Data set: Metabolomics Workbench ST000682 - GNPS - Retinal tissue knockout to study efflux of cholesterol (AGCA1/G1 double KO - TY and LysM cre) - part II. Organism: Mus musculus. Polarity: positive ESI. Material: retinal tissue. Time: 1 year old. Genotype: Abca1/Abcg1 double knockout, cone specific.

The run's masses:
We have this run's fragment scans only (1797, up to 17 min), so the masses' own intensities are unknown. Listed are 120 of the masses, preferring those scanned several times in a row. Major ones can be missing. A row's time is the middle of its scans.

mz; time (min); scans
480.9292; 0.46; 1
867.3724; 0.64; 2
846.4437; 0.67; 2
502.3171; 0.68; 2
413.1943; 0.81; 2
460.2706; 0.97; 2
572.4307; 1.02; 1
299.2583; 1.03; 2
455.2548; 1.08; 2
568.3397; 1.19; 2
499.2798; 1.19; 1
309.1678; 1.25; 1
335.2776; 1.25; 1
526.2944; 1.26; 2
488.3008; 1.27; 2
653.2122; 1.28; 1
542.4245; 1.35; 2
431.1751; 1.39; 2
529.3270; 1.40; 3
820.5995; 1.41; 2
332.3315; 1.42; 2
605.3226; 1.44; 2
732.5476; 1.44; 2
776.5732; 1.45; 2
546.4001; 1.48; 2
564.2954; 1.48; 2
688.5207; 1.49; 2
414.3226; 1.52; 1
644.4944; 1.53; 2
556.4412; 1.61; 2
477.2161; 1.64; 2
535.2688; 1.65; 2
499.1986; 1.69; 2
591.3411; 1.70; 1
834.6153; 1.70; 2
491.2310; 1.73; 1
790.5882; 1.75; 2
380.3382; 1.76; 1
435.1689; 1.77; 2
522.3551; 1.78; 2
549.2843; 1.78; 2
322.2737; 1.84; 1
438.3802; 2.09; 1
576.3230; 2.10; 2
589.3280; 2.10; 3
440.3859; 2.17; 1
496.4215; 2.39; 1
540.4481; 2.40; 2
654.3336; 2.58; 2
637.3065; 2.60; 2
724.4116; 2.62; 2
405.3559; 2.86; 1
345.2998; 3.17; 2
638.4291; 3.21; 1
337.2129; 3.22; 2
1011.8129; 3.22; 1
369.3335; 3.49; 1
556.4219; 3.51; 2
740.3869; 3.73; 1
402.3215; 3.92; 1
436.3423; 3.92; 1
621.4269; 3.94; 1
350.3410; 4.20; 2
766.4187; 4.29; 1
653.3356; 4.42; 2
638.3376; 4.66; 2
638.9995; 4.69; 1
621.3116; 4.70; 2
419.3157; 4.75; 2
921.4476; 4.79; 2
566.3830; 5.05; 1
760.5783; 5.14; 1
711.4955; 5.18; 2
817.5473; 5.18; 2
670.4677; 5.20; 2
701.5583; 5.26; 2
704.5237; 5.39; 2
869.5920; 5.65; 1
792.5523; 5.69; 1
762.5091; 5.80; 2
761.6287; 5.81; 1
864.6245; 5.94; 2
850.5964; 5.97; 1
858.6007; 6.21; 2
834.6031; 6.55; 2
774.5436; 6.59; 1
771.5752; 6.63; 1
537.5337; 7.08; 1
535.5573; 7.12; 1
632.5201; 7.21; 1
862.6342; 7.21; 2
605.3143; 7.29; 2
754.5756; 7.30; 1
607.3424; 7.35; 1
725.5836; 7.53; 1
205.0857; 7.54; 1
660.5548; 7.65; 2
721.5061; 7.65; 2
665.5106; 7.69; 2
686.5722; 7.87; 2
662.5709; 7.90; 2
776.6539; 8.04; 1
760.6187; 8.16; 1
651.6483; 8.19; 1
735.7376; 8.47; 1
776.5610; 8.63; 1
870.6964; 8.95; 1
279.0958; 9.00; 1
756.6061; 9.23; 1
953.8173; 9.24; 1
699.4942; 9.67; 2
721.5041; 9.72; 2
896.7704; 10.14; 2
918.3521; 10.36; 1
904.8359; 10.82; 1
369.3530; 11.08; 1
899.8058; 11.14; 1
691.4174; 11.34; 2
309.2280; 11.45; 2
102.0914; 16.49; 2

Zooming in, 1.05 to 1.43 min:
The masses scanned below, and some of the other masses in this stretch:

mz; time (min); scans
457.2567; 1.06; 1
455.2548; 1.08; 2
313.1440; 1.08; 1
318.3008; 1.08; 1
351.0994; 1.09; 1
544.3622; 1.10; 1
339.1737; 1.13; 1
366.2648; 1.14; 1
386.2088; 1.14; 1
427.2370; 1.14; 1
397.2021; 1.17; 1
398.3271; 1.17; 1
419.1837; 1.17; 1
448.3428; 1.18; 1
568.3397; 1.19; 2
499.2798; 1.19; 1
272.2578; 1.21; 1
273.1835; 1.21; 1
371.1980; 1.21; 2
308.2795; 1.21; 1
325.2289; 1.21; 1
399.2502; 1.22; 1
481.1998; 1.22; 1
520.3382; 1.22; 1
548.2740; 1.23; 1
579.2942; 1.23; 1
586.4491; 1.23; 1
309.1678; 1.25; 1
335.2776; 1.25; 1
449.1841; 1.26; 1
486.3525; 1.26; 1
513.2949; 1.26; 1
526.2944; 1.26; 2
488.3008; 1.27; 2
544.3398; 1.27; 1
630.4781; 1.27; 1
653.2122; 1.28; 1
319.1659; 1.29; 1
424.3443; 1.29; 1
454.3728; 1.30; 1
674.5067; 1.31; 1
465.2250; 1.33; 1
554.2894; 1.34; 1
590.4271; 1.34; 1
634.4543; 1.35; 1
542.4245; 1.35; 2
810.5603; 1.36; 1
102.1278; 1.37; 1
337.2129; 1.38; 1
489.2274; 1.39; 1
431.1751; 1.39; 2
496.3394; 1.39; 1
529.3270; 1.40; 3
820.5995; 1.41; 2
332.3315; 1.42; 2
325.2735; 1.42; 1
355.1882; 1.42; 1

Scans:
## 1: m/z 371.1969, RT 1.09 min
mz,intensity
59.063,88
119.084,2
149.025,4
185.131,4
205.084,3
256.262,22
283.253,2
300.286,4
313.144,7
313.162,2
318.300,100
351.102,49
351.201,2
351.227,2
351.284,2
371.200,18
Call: Best ion formula, uncertain: C21H27N2O4+. Another ion of the same compound would help confirm this. Much of the strong signal is not assigned to this ion.

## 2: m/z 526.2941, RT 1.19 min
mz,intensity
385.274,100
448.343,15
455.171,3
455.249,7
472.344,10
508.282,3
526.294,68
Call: Lipid: LPE 22:6 (C27H44NO7P, [M+H]+).
Peaks:
385.274 = C25H37O3+ (C2H8NO4P lost)
526.294 = precursor

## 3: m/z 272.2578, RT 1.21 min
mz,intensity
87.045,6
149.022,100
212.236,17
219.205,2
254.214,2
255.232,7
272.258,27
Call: C16H34NO2+; most likely C16H33NO2 as [M+H]+. No structure assigned. Much of the strong signal is not assigned to this ion.

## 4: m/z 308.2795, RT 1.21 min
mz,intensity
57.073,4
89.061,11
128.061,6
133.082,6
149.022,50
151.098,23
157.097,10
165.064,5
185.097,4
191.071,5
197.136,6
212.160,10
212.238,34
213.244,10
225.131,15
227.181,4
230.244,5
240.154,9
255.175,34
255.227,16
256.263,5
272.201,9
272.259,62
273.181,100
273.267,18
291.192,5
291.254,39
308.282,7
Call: Best ion formula, uncertain: C16H38NO4+. The call may need more than this one scan.

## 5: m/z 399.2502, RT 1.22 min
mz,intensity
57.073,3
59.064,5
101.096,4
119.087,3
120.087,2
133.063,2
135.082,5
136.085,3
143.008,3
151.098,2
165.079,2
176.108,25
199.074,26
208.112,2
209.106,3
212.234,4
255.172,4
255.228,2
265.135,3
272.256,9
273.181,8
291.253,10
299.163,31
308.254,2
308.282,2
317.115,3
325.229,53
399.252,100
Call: Composition C18H40O7P+; not identified further.

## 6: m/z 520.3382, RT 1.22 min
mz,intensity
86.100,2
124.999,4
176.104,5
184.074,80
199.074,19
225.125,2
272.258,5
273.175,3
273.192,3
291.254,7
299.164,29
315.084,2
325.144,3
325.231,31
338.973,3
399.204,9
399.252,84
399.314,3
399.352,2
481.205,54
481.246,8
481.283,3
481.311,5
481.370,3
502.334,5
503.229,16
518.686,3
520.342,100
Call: C26H51NO7P+; most likely C26H50NO7P as [M+H]+. No structure assigned. A better scan would help confirm this.
Peaks:
184.074 = C5H15NO4P+
199.074 = C13H11O2+
272.258 = C16H34NO2+
291.254 = C16H35O4+
299.164 = C12H28O6P+
399.252 = C18H40O7P+ (C8H11N lost)
520.342 = precursor

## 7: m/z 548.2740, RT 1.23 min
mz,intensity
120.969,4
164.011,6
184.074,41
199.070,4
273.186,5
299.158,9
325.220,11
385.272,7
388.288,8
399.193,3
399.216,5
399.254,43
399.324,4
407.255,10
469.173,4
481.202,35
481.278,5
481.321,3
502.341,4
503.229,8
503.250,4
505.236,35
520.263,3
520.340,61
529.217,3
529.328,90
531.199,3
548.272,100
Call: Elutes with scan 2, and the two masses fit one molecule, C27H44NO7P, as [M+H]+ there and [M+Na]+ here. That would make the ion C27H44NNaO7P+.

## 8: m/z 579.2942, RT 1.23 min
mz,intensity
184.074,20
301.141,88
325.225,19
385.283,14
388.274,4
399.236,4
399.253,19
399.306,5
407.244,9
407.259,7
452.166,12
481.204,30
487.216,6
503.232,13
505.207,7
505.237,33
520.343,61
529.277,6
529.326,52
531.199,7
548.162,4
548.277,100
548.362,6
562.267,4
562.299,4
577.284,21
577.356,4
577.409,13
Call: Best ion formula, uncertain: C32H44NaO8+.

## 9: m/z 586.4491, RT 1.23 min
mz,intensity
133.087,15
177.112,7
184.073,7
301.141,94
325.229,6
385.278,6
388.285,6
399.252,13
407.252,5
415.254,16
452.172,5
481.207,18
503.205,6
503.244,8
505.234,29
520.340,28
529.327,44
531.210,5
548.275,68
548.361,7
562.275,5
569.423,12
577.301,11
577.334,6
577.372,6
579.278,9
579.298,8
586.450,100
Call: Best ion formula, uncertain: C29H64NO10+. A better scan would help confirm this.

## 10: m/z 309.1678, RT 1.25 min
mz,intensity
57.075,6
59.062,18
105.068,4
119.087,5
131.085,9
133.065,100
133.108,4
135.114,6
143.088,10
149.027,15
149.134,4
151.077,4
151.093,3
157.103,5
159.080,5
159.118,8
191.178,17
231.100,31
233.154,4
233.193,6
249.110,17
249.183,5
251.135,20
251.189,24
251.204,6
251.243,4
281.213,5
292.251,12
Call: Low-mass fragments fit 159.118 C12H15+, 131.085 C10H11+.

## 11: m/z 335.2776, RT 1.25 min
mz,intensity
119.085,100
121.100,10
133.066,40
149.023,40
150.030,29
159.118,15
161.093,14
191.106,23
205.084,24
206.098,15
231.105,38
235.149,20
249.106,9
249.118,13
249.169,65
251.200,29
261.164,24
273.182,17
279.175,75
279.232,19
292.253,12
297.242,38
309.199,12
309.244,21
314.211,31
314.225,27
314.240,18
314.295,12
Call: Low-mass fragments fit 119.085 C9H11+.

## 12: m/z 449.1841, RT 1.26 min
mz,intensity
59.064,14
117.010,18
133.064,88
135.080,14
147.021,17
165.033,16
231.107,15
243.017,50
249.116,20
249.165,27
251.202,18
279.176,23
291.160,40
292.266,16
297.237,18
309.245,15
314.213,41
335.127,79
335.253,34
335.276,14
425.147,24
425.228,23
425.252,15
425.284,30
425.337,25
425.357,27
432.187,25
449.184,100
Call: Candidate ion formulas, none certain: C22H30N2O6P+ 0.09.

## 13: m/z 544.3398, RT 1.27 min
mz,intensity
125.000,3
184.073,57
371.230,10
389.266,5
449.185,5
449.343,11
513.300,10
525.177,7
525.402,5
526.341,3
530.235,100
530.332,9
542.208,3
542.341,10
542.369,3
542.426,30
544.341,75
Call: C28H51NO7P+; most likely C28H50NO7P as [M+H]+. No structure assigned.

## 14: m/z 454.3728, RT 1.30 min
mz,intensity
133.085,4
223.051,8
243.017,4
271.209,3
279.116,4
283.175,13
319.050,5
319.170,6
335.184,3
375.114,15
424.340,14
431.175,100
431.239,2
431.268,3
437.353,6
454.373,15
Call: Best ion formula, uncertain: C23H52NO7+. A better scan would help confirm this. Much of the strong signal is not assigned to this ion.

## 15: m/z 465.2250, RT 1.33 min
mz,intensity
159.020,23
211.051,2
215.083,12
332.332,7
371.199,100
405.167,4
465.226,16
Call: Best ion formula, uncertain: C28H33O6+. May be an in-source fragment.
Peaks:
371.199 = C26H27O2+ (C2H6O4 lost)
405.167 = C25H25O5+ (C3H8O lost)
465.226 = precursor

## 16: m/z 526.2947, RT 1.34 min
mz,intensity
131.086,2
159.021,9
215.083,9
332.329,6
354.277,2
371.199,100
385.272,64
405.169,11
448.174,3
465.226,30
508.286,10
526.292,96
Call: Fragments are those of a lysophosphatidylethanolamine. Mass fits LPE 22:6, C27H44NO7P, as [M+H]+. The chain is known only by its carbons and double bonds.
Peaks:
159.021 = C6H8O3P+
215.083 = C10H16O3P+
371.199 = C19H32O5P+ (C8H13NO2 lost)
465.226 = C24H36NO6P+•
526.292 = precursor

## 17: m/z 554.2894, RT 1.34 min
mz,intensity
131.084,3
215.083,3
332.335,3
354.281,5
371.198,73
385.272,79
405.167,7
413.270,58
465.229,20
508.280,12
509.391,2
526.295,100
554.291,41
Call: Precursor loses CO to 526.295, C2H8NO4P to 413.270.

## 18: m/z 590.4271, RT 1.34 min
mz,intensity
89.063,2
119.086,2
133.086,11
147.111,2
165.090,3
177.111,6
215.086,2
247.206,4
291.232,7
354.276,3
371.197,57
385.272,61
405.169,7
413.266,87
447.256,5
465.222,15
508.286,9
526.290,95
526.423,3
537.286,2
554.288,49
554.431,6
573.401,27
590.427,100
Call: Best ion formula, uncertain: C31H60NO9+. Much of the strong signal is not assigned to this ion.

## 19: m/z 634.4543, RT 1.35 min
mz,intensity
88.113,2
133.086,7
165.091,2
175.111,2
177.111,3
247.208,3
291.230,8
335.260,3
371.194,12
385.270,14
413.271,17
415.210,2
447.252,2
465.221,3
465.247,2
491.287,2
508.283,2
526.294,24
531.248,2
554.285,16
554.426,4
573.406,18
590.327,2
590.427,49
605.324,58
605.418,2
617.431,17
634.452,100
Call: Best ion formula, uncertain: C33H64NO10+. A better scan would help confirm this.

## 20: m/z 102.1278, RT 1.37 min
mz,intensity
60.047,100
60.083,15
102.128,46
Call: Best ion formula, uncertain: C6H16N+. Much of the strong signal is not assigned to this ion.

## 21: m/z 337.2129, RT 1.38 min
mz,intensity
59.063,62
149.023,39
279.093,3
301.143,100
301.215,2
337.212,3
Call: Reads as metal adduct ion.

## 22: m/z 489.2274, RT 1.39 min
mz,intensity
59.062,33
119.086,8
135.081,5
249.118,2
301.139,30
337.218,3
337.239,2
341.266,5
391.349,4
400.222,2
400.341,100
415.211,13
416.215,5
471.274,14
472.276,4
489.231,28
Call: Low-mass fragments fit 135.081 C9H11O+, 119.086 C9H11+.

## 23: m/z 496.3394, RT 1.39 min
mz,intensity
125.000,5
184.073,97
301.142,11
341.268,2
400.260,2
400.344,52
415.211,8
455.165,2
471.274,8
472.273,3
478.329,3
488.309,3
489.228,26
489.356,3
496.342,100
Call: Composition C24H51NO7P+; not identified further. Likely class: Glycerophospholipids.
Peaks:
125.000 = C2H6O4P+
184.073 = C5H15NO4P+
301.142 = C11H26O7P+ (C13H25N lost)
400.344 = C23H46NO4+ (CH5O3P lost)
496.342 = precursor

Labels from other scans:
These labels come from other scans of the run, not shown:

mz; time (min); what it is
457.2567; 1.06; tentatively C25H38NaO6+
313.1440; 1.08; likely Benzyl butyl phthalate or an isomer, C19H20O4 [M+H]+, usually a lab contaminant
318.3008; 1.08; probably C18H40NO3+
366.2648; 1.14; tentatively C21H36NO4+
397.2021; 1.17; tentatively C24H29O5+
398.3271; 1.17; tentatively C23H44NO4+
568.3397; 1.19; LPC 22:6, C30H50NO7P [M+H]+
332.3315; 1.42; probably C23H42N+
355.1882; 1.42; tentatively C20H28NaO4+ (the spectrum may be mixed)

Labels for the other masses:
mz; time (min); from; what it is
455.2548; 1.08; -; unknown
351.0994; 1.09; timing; probably [M+K]+ of the molecule that gives 313.1440 (likely Benzyl butyl phthalate or an isomer), usually a lab contaminant
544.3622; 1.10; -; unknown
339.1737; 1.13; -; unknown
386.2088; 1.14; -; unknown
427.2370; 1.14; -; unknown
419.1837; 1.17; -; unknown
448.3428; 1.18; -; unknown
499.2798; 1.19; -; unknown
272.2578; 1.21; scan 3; probably C16H33NO2 [M+H]+ (the spectrum may be mixed)
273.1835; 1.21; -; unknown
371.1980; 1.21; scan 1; tentatively C21H27N2O4+ (the spectrum may be mixed)
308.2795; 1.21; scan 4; tentatively C16H38NO4+
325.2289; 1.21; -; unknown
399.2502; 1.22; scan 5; probably C18H40O7P+
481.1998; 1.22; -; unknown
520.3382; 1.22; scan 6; probably C26H50NO7P [M+H]+
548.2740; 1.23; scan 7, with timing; probably [M+Na]+ of the molecule that gives 526.2944 (LPE 22:6)
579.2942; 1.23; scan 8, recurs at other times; tentatively C32H44NaO8+ (perhaps background, or a peak's tail)
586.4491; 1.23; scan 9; tentatively C29H64NO10+, in a PEG-type series, so probably a contaminant
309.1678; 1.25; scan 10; unknown
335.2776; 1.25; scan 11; unknown
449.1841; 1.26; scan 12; unknown
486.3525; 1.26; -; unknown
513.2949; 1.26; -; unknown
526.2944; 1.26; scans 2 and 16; LPE 22:6, C27H44NO7P [M+H]+
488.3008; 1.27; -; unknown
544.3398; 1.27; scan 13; probably C28H50NO7P [M+H]+
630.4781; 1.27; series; likely a PEG-type polymer or detergent, in a series 44.026 Da apart in neutral mass
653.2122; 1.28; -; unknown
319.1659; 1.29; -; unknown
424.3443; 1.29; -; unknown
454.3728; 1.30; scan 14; tentatively C23H52NO7+ (the spectrum may be mixed), in a PEG-type series, so probably a contaminant
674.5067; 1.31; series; likely a PEG-type polymer or detergent, in a series 44.026 Da apart in neutral mass
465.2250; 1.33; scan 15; tentatively C28H33O6+
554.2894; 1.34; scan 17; unknown
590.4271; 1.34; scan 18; tentatively C31H60NO9+ (the spectrum may be mixed), in a PEG-type series, so probably a contaminant
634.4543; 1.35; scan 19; tentatively C33H64NO10+, in a PEG-type series, so probably a contaminant
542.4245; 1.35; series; likely a PEG-type polymer or detergent, in a series 44.026 Da apart in neutral mass
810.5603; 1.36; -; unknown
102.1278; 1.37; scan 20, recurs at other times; tentatively C6H16N+ (the spectrum may be mixed) (perhaps background, or a peak's tail)
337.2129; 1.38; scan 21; probably a metal adduct ion
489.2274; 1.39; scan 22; unknown
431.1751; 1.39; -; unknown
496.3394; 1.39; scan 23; C24H51NO7P+
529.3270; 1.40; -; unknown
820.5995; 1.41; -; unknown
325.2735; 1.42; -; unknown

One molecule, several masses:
- At 1.08 min, 2 masses probably come from one molecule, likely Benzyl butyl phthalate or an isomer (C19H20O4), usually a lab contaminant: 313.1440 [M+H]+ and 351.0994 [M+K]+.
- At 1.26 min, 2 masses probably come from one molecule, LPE 22:6 (C27H44NO7P): 526.2944 [M+H]+ and 548.2740 [M+Na]+.